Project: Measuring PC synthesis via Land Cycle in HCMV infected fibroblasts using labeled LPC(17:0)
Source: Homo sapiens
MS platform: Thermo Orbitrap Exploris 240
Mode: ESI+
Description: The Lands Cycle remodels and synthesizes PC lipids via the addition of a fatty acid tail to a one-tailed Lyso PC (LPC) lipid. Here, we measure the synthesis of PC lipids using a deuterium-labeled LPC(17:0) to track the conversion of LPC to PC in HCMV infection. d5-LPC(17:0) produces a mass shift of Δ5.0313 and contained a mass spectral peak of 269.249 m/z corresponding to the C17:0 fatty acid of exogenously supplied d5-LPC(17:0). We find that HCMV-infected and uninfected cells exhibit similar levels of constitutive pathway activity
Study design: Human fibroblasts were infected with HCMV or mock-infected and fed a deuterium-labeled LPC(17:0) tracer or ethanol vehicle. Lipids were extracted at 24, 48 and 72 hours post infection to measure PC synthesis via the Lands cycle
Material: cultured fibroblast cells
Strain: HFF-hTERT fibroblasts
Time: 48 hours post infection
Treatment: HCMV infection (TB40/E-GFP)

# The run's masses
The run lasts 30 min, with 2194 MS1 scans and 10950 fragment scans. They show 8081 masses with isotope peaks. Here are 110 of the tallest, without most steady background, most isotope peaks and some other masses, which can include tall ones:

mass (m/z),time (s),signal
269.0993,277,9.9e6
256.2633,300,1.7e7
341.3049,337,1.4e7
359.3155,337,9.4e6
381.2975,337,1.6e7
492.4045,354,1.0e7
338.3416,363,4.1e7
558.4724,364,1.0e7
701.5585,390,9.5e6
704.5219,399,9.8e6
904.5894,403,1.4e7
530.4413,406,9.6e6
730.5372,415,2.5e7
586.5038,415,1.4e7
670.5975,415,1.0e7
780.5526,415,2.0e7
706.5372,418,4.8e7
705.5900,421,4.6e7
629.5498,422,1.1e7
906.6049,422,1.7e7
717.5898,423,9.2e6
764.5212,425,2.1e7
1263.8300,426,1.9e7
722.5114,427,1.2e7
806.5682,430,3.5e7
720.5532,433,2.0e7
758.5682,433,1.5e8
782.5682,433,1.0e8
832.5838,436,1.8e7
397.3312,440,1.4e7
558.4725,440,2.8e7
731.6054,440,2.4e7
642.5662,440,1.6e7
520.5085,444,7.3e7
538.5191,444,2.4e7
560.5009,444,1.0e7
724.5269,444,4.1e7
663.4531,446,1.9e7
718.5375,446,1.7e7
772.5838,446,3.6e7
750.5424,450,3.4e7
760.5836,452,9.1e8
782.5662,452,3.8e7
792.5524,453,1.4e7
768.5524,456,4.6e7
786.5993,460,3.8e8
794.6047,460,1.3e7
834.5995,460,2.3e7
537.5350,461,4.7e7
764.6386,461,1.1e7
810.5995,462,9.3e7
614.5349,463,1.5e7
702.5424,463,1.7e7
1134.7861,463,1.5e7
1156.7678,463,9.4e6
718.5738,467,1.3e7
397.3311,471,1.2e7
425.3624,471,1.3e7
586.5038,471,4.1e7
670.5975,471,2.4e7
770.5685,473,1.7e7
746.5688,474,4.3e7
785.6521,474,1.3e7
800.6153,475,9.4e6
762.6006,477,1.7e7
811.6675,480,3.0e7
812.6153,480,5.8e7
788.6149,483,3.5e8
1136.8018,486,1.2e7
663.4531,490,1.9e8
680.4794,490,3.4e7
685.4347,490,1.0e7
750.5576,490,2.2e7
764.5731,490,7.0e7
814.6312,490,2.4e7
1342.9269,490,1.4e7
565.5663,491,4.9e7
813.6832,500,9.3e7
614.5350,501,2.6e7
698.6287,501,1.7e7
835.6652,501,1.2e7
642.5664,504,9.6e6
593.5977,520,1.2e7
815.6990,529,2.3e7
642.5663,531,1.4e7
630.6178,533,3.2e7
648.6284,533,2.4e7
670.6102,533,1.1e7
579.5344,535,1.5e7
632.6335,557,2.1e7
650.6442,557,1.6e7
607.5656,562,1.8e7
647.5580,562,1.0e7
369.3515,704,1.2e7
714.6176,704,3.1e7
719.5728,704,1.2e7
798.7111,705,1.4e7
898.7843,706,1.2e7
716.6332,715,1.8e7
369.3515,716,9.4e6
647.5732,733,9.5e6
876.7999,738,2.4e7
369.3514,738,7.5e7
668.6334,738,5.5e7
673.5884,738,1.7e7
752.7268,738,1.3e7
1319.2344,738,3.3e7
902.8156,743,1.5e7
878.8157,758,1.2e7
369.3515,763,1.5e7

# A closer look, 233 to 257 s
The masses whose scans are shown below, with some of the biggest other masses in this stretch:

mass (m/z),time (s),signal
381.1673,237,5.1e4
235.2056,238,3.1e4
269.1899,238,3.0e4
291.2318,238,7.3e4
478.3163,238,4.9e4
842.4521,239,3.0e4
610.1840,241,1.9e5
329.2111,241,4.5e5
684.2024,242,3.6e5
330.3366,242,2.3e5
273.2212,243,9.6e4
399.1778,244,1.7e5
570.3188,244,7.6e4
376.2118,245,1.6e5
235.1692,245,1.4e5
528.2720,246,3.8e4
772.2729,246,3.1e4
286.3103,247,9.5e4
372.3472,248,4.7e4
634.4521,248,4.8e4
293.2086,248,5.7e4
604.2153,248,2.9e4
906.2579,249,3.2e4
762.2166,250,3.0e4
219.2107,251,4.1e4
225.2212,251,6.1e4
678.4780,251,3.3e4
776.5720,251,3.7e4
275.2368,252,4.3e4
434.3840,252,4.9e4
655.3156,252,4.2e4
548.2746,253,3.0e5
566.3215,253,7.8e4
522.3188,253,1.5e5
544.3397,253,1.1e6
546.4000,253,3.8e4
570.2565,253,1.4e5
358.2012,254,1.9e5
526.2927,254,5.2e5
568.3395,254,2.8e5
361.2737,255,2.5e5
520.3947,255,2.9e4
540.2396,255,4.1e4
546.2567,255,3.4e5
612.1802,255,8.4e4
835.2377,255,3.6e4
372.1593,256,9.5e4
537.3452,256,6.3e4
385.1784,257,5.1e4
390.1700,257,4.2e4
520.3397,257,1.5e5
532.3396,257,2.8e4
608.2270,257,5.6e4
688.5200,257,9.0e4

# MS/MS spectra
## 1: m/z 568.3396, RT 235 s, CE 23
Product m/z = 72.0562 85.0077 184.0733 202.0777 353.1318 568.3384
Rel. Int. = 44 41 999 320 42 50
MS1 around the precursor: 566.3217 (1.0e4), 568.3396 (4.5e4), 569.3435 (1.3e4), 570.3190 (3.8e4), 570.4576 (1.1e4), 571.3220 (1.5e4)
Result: Tentatively the lipid LPC 22:6 (C30H50NO7P, [M+H]+). Confidence 0.63.
Peaks: 568.3384 precursor | 184.0733 C5H15NO4P+

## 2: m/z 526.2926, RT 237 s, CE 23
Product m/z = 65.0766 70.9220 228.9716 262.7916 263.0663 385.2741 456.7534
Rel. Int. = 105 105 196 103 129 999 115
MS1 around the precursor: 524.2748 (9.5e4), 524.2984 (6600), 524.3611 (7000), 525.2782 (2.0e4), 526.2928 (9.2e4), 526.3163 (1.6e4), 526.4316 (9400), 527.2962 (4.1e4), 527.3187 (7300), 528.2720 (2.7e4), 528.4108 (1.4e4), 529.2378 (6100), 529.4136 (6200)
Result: [M+H]+ of LPE 22:6, C27H44NO7P (rule-based lipid annotation).
Peaks: 385.2741 C25H37O3+

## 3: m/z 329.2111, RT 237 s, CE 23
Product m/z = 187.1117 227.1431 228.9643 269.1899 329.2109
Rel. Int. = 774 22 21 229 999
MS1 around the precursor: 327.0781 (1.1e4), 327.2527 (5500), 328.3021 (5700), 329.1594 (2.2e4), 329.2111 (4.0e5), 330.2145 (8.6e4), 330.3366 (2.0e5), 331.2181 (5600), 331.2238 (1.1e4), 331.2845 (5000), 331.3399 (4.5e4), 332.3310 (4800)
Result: C21H29O3+; most likely C21H28O3 as [M+H]+. No structure assigned. Confidence 0.97. Class: Prenol lipids.
Ranked candidates for C21H28O3 [M+H]+: methyl 7-oxodehydroabietate, COC(=O)C1(C)CCCC2(C)c3ccc(C(C)C)cc3C(=O)CC12 49% | COC(=O)C1(C)CCCC2(C)c3cc(O)c(C(C)C)cc3C=CC12 14% | C=C(C)c1cc(O)cc2c1CCC1C(C)(C(=O)OC)CCCC21C 6% | none of these 31%
Peaks: 329.2109 precursor | 269.1899 C19H25O+ | 187.1117 C13H15O+

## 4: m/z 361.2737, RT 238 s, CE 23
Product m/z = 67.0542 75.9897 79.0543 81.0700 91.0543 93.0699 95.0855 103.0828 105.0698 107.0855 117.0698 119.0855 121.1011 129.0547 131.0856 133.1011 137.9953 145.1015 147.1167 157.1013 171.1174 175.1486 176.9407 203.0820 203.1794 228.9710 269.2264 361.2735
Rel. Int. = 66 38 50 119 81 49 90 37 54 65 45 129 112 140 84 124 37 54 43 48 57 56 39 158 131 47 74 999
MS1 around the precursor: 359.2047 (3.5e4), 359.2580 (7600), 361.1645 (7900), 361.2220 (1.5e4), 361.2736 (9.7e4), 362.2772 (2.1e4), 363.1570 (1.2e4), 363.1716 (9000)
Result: Composition C23H37O3+; not identified further. Confidence 1.00.
Peaks: 361.2735 precursor | 269.2264 C20H29+ | 203.1794 C15H23+ | 175.1486 C13H19+ | 171.1174 C13H15+ | 157.1013 C12H13+ | 147.1167 C11H15+ | 145.1015 C11H13+ | 133.1011 C10H13+ | 131.0856 C10H11+ | 129.0547 C6H9O3+ | 121.1011 C9H13+ | 119.0855 C9H11+ | 117.0698 C9H9+ | 107.0855 C8H11+ | 105.0698 C8H9+ | 95.0855 C7H11+ | 93.0699 C7H9+ | 91.0543 C7H7+ | 81.0700 C6H9+ | 79.0543 C6H7+ | 67.0542 C5H7+

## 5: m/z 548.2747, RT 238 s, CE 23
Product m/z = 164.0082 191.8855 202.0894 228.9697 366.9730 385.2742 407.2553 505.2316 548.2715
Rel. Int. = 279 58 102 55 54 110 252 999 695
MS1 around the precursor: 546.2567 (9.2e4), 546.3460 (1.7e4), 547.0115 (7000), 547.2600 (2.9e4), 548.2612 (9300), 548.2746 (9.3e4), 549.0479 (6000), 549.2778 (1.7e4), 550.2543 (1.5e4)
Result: Elutes with scan 2, and together they fit one molecule, C27H44NO7P, as [M+H]+ there and [M+Na]+ here. Tentatively the lipid LPE 22:6 (C27H44NO7P, [M+Na]+). Confidence 0.66.
Peaks: 548.2715 precursor | 505.2316 C25H39NaO7P+ | 407.2553 C25H36NaO3+ | 385.2742 C25H37O3+ | 164.0082 C2H8NNaO4P+

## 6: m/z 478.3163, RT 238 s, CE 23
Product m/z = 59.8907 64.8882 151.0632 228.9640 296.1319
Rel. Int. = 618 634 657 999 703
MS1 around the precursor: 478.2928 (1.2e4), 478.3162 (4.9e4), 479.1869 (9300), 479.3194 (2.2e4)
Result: Ion formula probably C27H44NO6+. This scan alone may not settle the call. Much of the strong signal is not assigned to this ion.

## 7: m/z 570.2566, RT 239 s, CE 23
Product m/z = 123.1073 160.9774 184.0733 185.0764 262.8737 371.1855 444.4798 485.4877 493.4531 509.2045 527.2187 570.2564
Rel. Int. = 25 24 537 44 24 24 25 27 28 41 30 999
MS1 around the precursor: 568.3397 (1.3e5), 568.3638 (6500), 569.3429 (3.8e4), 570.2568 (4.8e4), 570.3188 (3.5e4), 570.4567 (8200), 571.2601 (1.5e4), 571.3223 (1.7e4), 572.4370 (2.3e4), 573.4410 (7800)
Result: Appears at about the same time as scan 2, and the two masses fit one molecule, C27H44NO7P, as [M+H]+ there and [M+2Na-H]+ here. Going by this scan only: Candidate ion formulas, none certain: C31H37N3NaO6+ 0.18. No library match.

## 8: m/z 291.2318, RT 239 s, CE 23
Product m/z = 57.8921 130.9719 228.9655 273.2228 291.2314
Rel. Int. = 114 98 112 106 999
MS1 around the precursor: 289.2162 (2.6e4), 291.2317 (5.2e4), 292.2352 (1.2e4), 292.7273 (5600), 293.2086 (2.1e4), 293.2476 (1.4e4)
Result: Ion formula probably C19H31O2+.

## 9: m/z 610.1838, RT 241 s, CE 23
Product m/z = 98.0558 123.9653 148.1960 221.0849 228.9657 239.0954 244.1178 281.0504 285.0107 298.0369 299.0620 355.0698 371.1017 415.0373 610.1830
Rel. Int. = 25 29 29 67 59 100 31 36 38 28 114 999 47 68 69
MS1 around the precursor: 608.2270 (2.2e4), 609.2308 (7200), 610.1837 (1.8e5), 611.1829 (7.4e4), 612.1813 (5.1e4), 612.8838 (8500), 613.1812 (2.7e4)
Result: Reads as siloxane background ion. Confidence 0.95.

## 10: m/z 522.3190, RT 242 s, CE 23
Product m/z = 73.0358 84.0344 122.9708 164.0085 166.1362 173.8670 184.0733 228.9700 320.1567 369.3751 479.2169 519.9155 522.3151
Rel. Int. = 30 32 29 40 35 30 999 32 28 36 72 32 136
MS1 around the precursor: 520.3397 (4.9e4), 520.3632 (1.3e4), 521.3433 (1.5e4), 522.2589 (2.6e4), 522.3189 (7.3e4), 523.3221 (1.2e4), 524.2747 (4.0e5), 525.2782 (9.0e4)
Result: Ion formula probably C25H49NO8P+. Confidence 0.78. Class: Glycerophospholipids.
Peaks: 522.3151 precursor | 184.0733 C5H15NO4P+

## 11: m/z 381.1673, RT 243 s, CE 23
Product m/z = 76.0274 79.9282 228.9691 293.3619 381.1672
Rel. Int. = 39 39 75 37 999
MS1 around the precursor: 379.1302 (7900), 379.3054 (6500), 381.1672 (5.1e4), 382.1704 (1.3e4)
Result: Ion formula probably C21H26NaO5+. This ion alone may not settle the call.

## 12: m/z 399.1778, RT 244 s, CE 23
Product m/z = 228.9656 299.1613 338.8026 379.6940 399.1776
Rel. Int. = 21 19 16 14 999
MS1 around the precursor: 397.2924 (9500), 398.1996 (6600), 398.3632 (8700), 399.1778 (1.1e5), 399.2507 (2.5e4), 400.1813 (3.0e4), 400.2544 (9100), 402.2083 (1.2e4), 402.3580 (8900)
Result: Ion formula probably C21H28NaO6+. This scan alone may not settle the call.

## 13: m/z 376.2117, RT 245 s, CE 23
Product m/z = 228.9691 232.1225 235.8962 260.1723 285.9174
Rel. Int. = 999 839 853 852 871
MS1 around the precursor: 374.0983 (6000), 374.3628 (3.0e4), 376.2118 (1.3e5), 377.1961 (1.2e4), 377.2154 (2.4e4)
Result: Ion formula probably C21H30NO5+. This ion alone may not settle the call. Much of the strong signal is not assigned to this ion.

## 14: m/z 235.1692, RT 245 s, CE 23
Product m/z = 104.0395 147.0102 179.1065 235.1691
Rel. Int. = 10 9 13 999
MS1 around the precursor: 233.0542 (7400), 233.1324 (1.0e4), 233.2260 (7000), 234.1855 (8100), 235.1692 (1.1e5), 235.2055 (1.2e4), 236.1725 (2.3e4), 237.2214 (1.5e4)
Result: Ion formula probably C15H23O2+.

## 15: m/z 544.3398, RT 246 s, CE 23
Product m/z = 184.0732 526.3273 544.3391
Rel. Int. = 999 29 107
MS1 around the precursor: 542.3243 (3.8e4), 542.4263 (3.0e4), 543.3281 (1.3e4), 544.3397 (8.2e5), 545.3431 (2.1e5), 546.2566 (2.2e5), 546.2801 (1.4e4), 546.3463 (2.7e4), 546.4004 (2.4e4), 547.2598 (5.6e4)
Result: Tentatively the lipid LPC 20:4 (C28H50NO7P, [M+H]+). Confidence 0.54.
Peaks: 544.3391 precursor | 184.0732 C5H15NO4P+

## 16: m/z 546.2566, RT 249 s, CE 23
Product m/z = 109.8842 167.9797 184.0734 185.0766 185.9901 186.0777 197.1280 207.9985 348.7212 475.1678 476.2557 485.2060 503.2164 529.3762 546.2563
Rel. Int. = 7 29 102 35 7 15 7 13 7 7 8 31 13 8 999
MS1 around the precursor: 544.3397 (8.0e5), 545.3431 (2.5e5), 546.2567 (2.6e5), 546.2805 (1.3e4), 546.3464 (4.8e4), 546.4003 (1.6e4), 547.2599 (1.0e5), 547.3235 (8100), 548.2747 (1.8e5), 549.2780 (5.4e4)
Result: Candidate ion formulas, none certain: C29H37N3NaO6+ 0.18. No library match.

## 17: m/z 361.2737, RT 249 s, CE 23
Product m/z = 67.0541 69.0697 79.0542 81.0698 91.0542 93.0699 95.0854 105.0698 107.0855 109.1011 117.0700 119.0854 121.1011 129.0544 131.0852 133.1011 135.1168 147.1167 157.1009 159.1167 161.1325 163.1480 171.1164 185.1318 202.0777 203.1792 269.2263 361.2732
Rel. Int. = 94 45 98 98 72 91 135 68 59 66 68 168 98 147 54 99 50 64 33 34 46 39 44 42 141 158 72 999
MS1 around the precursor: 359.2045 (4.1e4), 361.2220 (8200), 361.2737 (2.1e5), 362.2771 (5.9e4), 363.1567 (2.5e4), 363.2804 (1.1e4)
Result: Composition C23H37O3+; not identified further. Confidence 1.00.
Peaks: 361.2732 precursor | 269.2263 C20H29+ | 203.1792 C15H23+ | 185.1318 C14H17+ | 171.1164 C13H15+ | 163.1480 C12H19+ | 161.1325 C12H17+ | 159.1167 C12H15+ | 157.1009 C12H13+ | 147.1167 C11H15+ | 135.1168 C10H15+ | 133.1011 C10H13+ | 131.0852 C10H11+ | 129.0544 C6H9O3+ | 121.1011 C9H13+ | 119.0854 C9H11+ | 117.0700 C9H9+ | 109.1011 C8H13+ | 107.0855 C8H11+ | 105.0698 C8H9+ | 95.0854 C7H11+ | 93.0699 C7H9+ | 91.0542 C7H7+ | 81.0698 C6H9+ | 79.0542 C6H7+ | 69.0697 C5H9+ | 67.0541 C5H7+

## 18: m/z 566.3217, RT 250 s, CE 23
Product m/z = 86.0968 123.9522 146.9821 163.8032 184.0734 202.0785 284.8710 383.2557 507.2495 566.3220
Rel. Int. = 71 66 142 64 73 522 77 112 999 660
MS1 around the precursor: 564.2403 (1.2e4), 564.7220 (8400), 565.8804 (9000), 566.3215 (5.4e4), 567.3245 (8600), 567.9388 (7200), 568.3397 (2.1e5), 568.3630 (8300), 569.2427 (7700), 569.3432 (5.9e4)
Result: Elutes with scan 15, and the two masses fit one molecule, C28H50NO7P, as [M+H]+ there and [M+Na]+ here. Likely the lipid LPC 20:4 (C28H50NO7P, [M+Na]+). Confidence 0.81.
Peaks: 566.3220 precursor | 507.2495 C25H41NaO7P+ | 146.9821 C2H5NaO4P+ | 86.0968 C5H12N+

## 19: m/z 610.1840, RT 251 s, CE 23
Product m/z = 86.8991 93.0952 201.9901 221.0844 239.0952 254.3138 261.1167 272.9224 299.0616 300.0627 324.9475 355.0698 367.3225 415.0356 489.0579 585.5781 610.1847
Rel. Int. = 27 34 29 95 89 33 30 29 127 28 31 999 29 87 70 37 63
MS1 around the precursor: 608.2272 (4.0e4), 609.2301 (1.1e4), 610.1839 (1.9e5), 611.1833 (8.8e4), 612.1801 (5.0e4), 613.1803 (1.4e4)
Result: Reads as siloxane background ion. Confidence 0.95.

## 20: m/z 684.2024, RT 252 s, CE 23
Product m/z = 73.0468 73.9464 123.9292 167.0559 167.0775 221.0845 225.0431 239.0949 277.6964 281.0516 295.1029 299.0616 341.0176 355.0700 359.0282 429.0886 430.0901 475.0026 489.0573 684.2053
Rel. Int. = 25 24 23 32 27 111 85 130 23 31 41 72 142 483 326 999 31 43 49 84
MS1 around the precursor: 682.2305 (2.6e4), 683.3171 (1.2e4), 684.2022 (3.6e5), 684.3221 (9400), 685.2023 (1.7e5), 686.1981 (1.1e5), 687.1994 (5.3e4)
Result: Reads as siloxane background ion. Confidence 0.95.

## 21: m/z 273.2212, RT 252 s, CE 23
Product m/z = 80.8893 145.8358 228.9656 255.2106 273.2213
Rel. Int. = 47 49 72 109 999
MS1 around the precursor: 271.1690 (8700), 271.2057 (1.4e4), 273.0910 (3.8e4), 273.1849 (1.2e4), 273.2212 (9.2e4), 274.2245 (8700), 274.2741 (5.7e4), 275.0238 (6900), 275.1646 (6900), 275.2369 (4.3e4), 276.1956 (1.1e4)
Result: Ion formula probably C19H29O+.

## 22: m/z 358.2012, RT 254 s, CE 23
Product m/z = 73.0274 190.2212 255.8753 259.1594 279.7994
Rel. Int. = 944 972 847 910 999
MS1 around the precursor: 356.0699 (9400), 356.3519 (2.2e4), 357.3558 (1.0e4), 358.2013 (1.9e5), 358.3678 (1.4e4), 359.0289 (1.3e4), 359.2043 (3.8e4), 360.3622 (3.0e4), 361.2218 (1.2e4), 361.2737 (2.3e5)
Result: Ion formula probably C21H28NO4+. This scan alone may not settle the call.

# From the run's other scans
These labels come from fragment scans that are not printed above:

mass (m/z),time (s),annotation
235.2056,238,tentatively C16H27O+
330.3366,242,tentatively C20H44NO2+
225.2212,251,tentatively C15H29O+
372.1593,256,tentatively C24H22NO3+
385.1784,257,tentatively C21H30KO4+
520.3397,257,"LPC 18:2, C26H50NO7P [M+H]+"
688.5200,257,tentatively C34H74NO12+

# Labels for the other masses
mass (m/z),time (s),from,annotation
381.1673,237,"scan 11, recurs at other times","tentatively C21H26NaO5+ (perhaps background, or a peak's tail)"
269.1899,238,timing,probably an in-source fragment of the molecule that gives 329.2111 (C21H28O3)
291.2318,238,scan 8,tentatively C19H31O2+
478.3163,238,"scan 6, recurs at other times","tentatively C27H44NO6+ (the spectrum may be mixed) (perhaps background, or a peak's tail)"
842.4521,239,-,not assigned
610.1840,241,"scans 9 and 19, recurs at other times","probably a siloxane background ion (perhaps background, or a peak's tail)"
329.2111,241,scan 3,probably C21H28O3 [M+H]+
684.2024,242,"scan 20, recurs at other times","probably a siloxane background ion (perhaps background, or a peak's tail)"
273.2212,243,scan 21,tentatively C19H29O+
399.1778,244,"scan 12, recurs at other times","tentatively C21H28NaO6+ (perhaps background, or a peak's tail)"
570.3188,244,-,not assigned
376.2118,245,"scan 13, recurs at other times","tentatively C21H30NO5+ (the spectrum may be mixed) (perhaps background, or a peak's tail)"
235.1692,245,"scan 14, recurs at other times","tentatively C15H23O2+ (perhaps background, or a peak's tail)"
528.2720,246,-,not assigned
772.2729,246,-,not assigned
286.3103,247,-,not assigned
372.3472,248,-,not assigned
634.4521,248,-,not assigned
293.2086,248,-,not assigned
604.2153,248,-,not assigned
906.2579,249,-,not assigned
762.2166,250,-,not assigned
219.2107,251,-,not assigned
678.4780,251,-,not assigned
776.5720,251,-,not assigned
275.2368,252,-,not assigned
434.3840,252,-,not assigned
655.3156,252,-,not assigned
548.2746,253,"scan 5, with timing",probably [M+Na]+ of the molecule that gives 526.2927 (LPE 22:6)
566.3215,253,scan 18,"likely LPC 20:4, C28H50NO7P [M+Na]+"
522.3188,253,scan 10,tentatively C25H49NO8P+
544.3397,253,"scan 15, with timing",probably [M+H]+ of the molecule that gives 566.3215 (likely LPC 20:4)
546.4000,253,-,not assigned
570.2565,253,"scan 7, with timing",probably [M+2Na-H]+ of the molecule that gives 526.2927 (LPE 22:6)
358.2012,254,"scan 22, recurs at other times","tentatively C21H28NO4+ (perhaps background, or a peak's tail)"
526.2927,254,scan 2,"LPE 22:6, C27H44NO7P [M+H]+"
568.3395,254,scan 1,"tentatively LPC 22:6, C30H50NO7P [M+H]+"
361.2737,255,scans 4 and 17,C23H37O3+
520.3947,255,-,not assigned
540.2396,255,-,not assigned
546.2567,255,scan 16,not assigned
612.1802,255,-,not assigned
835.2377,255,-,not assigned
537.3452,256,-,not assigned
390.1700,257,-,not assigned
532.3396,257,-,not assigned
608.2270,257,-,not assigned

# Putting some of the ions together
- At 241 s, 2 masses probably come from one molecule, C21H28O3: 329.2111 [M+H]+ and 269.1899 fragment.
- At 253 s, 2 masses probably come from one molecule, likely LPC 20:4 (C28H50NO7P): 566.3215 [M+Na]+ and 544.3397 [M+H]+.
- At 254 s, 3 masses probably come from one molecule, LPE 22:6 (C27H44NO7P): 526.2927 [M+H]+, 548.2746 [M+Na]+ and 570.2565 [M+2Na-H]+.